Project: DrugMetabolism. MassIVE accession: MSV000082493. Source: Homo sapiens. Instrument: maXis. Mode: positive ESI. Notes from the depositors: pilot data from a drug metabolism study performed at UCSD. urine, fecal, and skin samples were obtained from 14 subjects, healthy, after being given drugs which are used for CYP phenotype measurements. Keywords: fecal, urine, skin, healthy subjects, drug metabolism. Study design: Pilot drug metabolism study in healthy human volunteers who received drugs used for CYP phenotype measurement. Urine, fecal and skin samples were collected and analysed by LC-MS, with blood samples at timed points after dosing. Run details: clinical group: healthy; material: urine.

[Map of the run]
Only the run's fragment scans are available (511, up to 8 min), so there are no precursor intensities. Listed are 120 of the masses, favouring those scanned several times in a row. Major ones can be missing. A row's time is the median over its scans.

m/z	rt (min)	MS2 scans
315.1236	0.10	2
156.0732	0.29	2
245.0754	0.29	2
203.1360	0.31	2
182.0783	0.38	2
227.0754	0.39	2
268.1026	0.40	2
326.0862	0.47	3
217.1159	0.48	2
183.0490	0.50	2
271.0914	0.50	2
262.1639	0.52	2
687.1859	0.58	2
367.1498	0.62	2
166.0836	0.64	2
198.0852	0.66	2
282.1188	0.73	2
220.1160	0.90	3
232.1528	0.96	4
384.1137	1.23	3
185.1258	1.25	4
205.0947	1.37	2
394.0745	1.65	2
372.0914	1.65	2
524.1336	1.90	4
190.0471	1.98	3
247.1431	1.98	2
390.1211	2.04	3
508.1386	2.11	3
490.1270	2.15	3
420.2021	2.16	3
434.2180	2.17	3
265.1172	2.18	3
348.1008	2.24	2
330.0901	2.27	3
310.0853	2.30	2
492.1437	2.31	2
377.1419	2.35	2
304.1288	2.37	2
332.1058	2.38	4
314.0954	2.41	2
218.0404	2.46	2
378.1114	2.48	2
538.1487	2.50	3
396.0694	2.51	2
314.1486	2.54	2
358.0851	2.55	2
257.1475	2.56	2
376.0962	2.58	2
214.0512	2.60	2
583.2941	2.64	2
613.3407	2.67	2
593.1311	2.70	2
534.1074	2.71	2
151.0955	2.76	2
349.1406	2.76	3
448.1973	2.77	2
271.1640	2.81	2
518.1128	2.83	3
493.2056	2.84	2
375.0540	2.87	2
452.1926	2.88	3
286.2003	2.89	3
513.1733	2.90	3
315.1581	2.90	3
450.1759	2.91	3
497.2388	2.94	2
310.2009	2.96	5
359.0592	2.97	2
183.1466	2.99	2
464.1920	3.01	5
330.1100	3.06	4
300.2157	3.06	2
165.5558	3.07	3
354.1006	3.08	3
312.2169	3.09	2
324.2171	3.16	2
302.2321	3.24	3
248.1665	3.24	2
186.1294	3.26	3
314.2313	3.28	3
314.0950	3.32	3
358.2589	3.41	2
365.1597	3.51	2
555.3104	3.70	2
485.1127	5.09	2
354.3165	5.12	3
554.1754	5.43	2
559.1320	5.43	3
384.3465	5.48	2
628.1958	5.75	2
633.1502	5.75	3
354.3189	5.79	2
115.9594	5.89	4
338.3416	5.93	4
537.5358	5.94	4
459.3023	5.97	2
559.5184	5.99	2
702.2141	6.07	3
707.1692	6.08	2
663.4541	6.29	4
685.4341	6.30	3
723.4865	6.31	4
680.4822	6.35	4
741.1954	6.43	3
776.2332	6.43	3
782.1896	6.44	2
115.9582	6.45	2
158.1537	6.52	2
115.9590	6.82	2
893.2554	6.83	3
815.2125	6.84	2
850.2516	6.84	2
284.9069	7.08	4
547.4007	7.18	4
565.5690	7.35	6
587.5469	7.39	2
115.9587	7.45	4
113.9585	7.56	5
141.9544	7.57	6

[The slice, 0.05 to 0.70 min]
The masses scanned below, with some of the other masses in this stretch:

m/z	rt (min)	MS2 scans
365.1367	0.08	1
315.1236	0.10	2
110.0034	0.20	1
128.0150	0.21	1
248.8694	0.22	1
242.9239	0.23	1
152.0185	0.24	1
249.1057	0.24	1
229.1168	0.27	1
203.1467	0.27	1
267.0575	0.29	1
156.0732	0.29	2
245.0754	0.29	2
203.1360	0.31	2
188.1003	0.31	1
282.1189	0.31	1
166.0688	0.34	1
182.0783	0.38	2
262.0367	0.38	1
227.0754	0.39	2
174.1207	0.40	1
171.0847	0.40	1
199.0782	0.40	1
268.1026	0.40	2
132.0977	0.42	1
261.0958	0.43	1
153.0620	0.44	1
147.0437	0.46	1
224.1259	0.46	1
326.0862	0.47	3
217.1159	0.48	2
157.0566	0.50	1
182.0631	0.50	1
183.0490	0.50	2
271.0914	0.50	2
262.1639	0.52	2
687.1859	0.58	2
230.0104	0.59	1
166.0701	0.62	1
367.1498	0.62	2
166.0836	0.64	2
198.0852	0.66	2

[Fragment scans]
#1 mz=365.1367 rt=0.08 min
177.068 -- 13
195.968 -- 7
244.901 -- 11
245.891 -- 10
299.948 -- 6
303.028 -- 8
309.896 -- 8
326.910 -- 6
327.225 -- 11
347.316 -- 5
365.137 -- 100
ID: Composition C20H22NaO5+; not identified further. This ion alone may not settle the call.

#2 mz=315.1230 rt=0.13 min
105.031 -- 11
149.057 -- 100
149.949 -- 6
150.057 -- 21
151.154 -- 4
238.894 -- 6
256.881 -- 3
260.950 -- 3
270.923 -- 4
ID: Best ion formula, uncertain: C18H19O5+. A better scan would help confirm this. Much of the strong signal is not assigned to this ion.

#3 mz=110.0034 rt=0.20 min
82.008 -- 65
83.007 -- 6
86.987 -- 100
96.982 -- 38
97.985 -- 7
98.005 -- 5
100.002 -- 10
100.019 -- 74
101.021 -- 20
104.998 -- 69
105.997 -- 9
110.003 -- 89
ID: Neutral losses: CO to 82.008. No formula scored well. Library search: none.

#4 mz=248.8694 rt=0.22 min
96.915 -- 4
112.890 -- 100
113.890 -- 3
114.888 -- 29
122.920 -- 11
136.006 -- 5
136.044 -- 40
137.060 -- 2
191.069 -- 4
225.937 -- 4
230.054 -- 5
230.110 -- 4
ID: Reads as inorganic or metal-containing ion. (p = 0.80)

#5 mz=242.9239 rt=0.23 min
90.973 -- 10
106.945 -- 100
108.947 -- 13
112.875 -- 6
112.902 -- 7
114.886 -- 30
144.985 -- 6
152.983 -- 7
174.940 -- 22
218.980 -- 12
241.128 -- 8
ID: Reads as inorganic or metal-containing ion. A better scan would help confirm this. (p = 0.74)

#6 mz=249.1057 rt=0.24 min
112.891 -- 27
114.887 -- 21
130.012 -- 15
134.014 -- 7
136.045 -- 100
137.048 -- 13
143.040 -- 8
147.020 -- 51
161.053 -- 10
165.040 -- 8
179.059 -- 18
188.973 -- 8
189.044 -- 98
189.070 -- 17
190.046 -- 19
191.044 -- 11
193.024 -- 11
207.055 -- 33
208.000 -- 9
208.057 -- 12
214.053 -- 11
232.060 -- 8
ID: Best ion formula, uncertain: C8H14N6NaO2+. A better scan would help confirm this. Much of the strong signal is not assigned to this ion.

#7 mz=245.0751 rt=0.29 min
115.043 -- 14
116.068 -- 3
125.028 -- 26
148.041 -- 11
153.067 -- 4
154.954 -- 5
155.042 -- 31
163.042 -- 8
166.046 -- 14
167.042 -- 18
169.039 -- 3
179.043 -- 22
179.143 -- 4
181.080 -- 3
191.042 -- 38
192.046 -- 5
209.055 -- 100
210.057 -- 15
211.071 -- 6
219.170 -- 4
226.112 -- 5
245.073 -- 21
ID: [M+H]+ of C9H12N2O6, probably Pseudouridine, O=c1[nH]cc(C2OC(CO)C(O)C2O)c(=O)[nH]1. (p = 0.84).
Peak formulas, by exact mass:
- m/z 209.055 C9H9N2O4+ loss of 2 H2O
- m/z 179.043 C8H7N2O3+
- m/z 153.067 C7H9N2O2+ loss of C2H4O4
Structure candidates for C9H12N2O6 [M+H]+, most likely first:
- Pseudouridine, O=c1[nH]cc(C2OC(CO)C(O)C2O)c(=O)[nH]1 (84%)
- other (16%)

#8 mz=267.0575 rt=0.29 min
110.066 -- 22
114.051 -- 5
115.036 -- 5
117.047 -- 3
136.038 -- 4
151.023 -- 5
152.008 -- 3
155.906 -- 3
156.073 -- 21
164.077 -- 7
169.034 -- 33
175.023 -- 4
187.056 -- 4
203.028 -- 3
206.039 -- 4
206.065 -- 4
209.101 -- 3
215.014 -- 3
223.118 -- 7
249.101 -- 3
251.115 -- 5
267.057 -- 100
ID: Appears at about the same time as scan 7, and the two masses fit one molecule, C9H12N2O6, as [M+H]+ there and [M+Na]+ here. So this ion is probably C9H12N2NaO6+.

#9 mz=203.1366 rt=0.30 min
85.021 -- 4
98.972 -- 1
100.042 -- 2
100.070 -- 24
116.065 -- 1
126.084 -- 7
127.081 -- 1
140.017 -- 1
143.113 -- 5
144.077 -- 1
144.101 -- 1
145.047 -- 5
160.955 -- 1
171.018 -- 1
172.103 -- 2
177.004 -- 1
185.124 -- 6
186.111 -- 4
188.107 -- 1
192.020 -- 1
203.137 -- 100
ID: Ion C9H19N2O3+, likely [M+H]+ of C9H18N2O3; structure open.

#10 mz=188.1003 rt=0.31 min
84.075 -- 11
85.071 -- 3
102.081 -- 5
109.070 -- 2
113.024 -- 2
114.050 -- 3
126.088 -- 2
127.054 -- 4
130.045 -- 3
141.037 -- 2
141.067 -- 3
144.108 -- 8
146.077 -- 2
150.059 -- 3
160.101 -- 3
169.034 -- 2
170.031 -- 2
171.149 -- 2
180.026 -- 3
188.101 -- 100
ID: No formula scored well. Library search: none.

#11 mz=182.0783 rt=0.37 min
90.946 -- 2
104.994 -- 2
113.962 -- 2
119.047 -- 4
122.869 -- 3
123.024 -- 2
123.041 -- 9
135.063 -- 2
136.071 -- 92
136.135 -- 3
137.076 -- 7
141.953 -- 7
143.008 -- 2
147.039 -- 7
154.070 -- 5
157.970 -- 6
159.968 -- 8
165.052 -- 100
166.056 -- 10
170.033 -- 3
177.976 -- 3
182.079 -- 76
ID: Best ion formula, uncertain: C7H13NNaO3+. A better scan would help confirm this.

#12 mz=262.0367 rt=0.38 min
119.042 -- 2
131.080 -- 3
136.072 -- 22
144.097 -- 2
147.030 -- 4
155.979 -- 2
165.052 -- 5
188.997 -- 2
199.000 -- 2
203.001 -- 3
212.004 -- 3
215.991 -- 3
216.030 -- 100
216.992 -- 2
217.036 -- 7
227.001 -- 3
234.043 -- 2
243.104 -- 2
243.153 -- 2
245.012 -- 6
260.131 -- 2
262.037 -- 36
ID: [M+H]+ of C9H11NO6S, probably tyrosine O-sulfate, NC(Cc1ccc(OS(=O)(=O)O)cc1)C(=O)O. (p = 0.71).
Peak formulas, by exact mass:
- m/z 262.037 precursor
- m/z 245.012 C9H9O6S+ loss of NH3
- m/z 216.030 C8H10NO4S+ loss of CH2O2
- m/z 165.052 C9H9O3+ loss of H3NO3S
Structure candidates for C9H11NO6S [M+H]+, most likely first:
- tyrosine O-sulfate, NC(Cc1ccc(OS(=O)(=O)O)cc1)C(=O)O (71%)
- other (29%)

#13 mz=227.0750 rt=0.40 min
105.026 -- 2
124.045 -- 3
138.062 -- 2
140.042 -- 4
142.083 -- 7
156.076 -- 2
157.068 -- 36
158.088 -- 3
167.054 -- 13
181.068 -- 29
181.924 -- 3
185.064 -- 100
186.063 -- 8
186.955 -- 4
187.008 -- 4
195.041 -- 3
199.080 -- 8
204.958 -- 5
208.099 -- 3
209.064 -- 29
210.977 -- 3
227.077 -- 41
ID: Best ion formula, uncertain: C8H11N4O4+. A better scan would help confirm this. Much of the strong signal is not assigned to this ion.

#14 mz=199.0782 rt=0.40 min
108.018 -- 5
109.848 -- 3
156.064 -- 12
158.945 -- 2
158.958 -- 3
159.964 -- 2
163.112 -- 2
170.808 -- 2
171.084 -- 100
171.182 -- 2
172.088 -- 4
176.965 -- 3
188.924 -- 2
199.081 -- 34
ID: Neutral losses: CO to 171.084. Ranked ion formulas (unconfirmed): C10H15O2S+, score 0.13. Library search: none.

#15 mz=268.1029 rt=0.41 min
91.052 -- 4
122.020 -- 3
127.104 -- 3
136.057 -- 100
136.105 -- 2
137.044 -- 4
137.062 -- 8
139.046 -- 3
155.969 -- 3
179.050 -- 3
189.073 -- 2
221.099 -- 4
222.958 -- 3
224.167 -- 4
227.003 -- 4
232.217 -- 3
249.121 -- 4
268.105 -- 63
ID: Ion C10H14N5O4+, likely [M+H]+ of C10H13N5O4; structure open. A better scan would help confirm this. (p = 0.87).
Structure candidates for C10H13N5O4 [M+H]+, most likely first:
- Adenosine, Nc1ncnc2c1ncn2C1OC(CO)C(O)C1O (18%)
- 2-(6-aminopurin-9-yl)-5-methoxyoxolane-3,4-diol, COC1OC(n2cnc3c(N)ncnc32)C(O)C1O (7%)
- 2-(hydroxymethyl)-5-(2-imino-1H-purin-9-yl)oxolane-3,4-diol, N=c1nc2c(c[nH]1)ncn2C1OC(CO)C(O)C1O (3%)
- other (72%)

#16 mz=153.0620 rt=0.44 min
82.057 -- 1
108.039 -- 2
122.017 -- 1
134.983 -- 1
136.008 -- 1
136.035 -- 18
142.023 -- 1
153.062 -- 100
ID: Best ion formula, uncertain: C5H10N2NaO2+. A better scan would help confirm this. (p = 0.78).
Peak formulas, by exact mass:
- m/z 153.062 precursor
- m/z 136.035 C5H7NNaO2+ loss of NH3

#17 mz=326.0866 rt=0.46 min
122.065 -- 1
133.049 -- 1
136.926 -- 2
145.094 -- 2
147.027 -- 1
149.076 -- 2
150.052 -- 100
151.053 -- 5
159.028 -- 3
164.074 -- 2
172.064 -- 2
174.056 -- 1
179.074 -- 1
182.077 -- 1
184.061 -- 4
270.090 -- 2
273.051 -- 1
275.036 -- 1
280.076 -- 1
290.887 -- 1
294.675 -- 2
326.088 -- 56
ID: Composition C14H16NO8+; not identified further. A better scan would help confirm this. (p = 0.97).
Peak formulas, by exact mass:
- m/z 326.088 precursor
- m/z 184.061 C8H10NO4+

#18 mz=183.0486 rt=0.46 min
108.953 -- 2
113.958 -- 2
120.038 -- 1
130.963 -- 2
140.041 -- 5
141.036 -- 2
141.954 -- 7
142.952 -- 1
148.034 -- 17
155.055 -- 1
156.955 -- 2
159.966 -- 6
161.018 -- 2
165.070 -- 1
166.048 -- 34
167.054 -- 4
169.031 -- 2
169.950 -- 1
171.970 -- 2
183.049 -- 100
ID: Best ion formula, uncertain: C6H7N4O3+.

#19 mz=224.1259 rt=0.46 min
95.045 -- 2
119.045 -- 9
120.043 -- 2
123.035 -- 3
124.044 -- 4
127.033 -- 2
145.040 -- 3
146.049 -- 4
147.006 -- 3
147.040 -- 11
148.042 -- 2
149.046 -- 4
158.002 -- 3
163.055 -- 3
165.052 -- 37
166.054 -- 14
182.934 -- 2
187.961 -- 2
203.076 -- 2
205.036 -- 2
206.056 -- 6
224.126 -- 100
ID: Composition C12H18NO3+; not identified further. A better scan would help confirm this.

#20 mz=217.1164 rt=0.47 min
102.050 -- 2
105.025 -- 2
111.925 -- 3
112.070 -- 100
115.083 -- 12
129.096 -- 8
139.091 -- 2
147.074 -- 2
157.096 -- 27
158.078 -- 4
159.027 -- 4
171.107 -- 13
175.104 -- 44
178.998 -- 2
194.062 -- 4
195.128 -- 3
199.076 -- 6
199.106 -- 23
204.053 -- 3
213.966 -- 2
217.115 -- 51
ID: Best ion formula, uncertain: C9H17N2O4+. A better scan would help confirm this. Much of the strong signal is not assigned to this ion.

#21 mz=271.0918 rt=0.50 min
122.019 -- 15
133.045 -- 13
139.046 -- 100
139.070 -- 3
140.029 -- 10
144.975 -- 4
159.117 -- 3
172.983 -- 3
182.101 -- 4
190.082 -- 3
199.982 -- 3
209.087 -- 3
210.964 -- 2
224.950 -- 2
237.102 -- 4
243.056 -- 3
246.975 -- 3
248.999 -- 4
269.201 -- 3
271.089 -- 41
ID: Ion C11H15N2O6+, likely [M+H]+ of C11H14N2O6; structure open. A better scan would help confirm this. (p = 0.80).
Structure candidates for C11H14N2O6 [M+H]+, most likely first:
- 1 Beta-ribofuranosylpyridin-4-one 3-carboxamide, NC(=O)c1cn(C2OC(CO)C(O)C2O)ccc1=O (13%)
- NC(=O)c1cccn(C2OC(CO)C(O)C2O)c1=O (5%)
- other (82%)

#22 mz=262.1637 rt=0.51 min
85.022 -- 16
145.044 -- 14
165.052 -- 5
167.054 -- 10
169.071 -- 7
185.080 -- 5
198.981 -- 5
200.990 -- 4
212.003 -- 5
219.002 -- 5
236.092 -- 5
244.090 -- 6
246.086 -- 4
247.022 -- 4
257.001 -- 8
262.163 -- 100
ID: Composition C12H24NO5+; not identified further. A better scan would help confirm this.

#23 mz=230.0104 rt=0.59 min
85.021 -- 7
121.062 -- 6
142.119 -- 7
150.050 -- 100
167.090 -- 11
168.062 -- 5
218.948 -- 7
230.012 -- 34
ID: Best ion formula, uncertain: C8H8NO5S+. A better scan would help confirm this. Much of the strong signal is not assigned to this ion.

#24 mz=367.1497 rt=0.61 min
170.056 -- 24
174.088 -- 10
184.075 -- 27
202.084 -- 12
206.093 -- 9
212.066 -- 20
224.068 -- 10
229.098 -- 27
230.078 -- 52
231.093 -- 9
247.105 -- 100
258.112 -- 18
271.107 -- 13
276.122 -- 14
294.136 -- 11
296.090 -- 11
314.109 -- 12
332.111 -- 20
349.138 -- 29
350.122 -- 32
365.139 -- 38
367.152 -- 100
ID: [M+H]+ of C17H22N2O7; a weak lead is Tryptophan 2-C-mannoside, NC(Cc1c(C2OC(CO)C(O)C(O)C2O)[nH]c2ccccc12)C(=O)O or something close to it. (p = 0.65).
Peak formulas, by exact mass:
- m/z 367.152 precursor
- m/z 350.122 C17H20NO7+ loss of NH3
- m/z 349.138 C17H21N2O6+ loss of H2O
- m/z 332.111 C17H18NO6+ loss of H2O + NH3
- m/z 296.090 C17H14NO4+
- m/z 276.122 C15H18NO4+ loss of C2H5NO3
- m/z 271.107 C15H15N2O3+
- m/z 258.112 C15H16NO3+
- m/z 247.105 C13H15N2O3+
- m/z 231.093 C16H11N2+
- m/z 230.078 C13H12NO3+
- m/z 229.098 C13H13N2O2+
- m/z 224.068 C14H10NO2+
- m/z 202.084 C12H12NO2+
- m/z 184.075 C12H10NO+
Structure candidates for C17H22N2O7 [M+H]+, most likely first:
- Tryptophan 2-C-mannoside, NC(Cc1c(C2OC(CO)C(O)C(O)C2O)[nH]c2ccccc12)C(=O)O (39%)
- O=C(O)C1Cc2c([nH]c3ccccc23)C(C(O)C(O)C(O)C(O)CO)N1 (9%)
- other (52%)

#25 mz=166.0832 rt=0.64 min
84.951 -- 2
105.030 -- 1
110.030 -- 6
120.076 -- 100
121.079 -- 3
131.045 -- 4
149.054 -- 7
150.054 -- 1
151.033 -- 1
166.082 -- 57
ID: Ranked ion formulas (unconfirmed): C4H12N3O4+, score 0.73. Top candidate: [M+H]+ of C4H11N3O4. Under C4H12N3O4+: fragments: 149.054 C4H9N2O4+, 131.045 C4H7N2O3+, 120.076 C3H10N3O2+. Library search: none.

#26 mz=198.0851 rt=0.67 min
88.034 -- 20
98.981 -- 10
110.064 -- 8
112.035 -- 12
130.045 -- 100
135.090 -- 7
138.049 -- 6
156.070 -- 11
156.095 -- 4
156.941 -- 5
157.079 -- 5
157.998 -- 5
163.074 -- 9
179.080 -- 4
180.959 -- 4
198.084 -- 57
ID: Composition C8H12N3O3+; not identified further. A better scan would help confirm this. Much of the strong signal is not assigned to this ion.

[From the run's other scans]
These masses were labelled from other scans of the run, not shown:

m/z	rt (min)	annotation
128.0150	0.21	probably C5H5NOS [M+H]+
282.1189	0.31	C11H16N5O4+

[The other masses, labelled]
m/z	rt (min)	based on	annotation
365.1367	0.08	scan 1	probably C20H22NaO5+
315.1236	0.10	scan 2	tentatively C18H19O5+ (the spectrum may be mixed)
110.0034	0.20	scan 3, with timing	probably [M+H-H2O]+ of the molecule that gives 128.0150 (C5H5NOS)
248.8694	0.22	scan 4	probably an inorganic or metal-containing ion
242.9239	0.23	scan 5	probably an inorganic or metal-containing ion
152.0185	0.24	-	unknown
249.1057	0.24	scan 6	tentatively C8H14N6NaO2+ (the spectrum may be mixed)
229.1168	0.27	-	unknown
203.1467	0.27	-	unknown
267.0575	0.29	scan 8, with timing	probably [M+Na]+ of the molecule that gives 245.0754 (likely Pseudouridine)
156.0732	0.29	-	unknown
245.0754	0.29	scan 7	likely Pseudouridine, C9H12N2O6 [M+H]+
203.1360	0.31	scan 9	probably C9H18N2O3 [M+H]+
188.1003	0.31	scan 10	unknown
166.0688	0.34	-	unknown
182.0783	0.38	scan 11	tentatively C7H13NNaO3+
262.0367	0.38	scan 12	likely tyrosine O-sulfate, C9H11NO6S [M+H]+
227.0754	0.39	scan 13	tentatively C8H11N4O4+ (the spectrum may be mixed)
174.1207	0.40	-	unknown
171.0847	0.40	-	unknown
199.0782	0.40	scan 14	unknown
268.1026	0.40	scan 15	probably C10H13N5O4 [M+H]+
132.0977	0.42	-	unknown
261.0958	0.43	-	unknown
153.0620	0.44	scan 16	tentatively C5H10N2NaO2+
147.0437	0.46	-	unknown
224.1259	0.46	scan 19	probably C12H18NO3+
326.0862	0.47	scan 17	probably C14H16NO8+
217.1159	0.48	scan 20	tentatively C9H17N2O4+ (the spectrum may be mixed)
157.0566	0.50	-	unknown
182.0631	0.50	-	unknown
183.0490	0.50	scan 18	tentatively C6H7N4O3+
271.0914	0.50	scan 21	probably C11H14N2O6 [M+H]+
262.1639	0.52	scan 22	probably C12H24NO5+
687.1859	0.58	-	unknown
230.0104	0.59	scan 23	tentatively C8H8NO5S+ (the spectrum may be mixed)
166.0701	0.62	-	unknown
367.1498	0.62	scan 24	tentatively Tryptophan 2-C-mannoside or an isomer, C17H22N2O7 [M+H]+
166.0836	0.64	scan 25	unknown
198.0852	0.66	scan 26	probably C8H12N3O3+ (the spectrum may be mixed)

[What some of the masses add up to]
- At 0.21 min, 2 masses probably come from one molecule, C5H5NOS: 128.0150 [M+H]+ and 110.0034 [M+H-H2O]+.
- At 0.29 min, 2 masses probably come from one molecule, likely Pseudouridine (C9H12N2O6): 245.0754 [M+H]+ and 267.0575 [M+Na]+.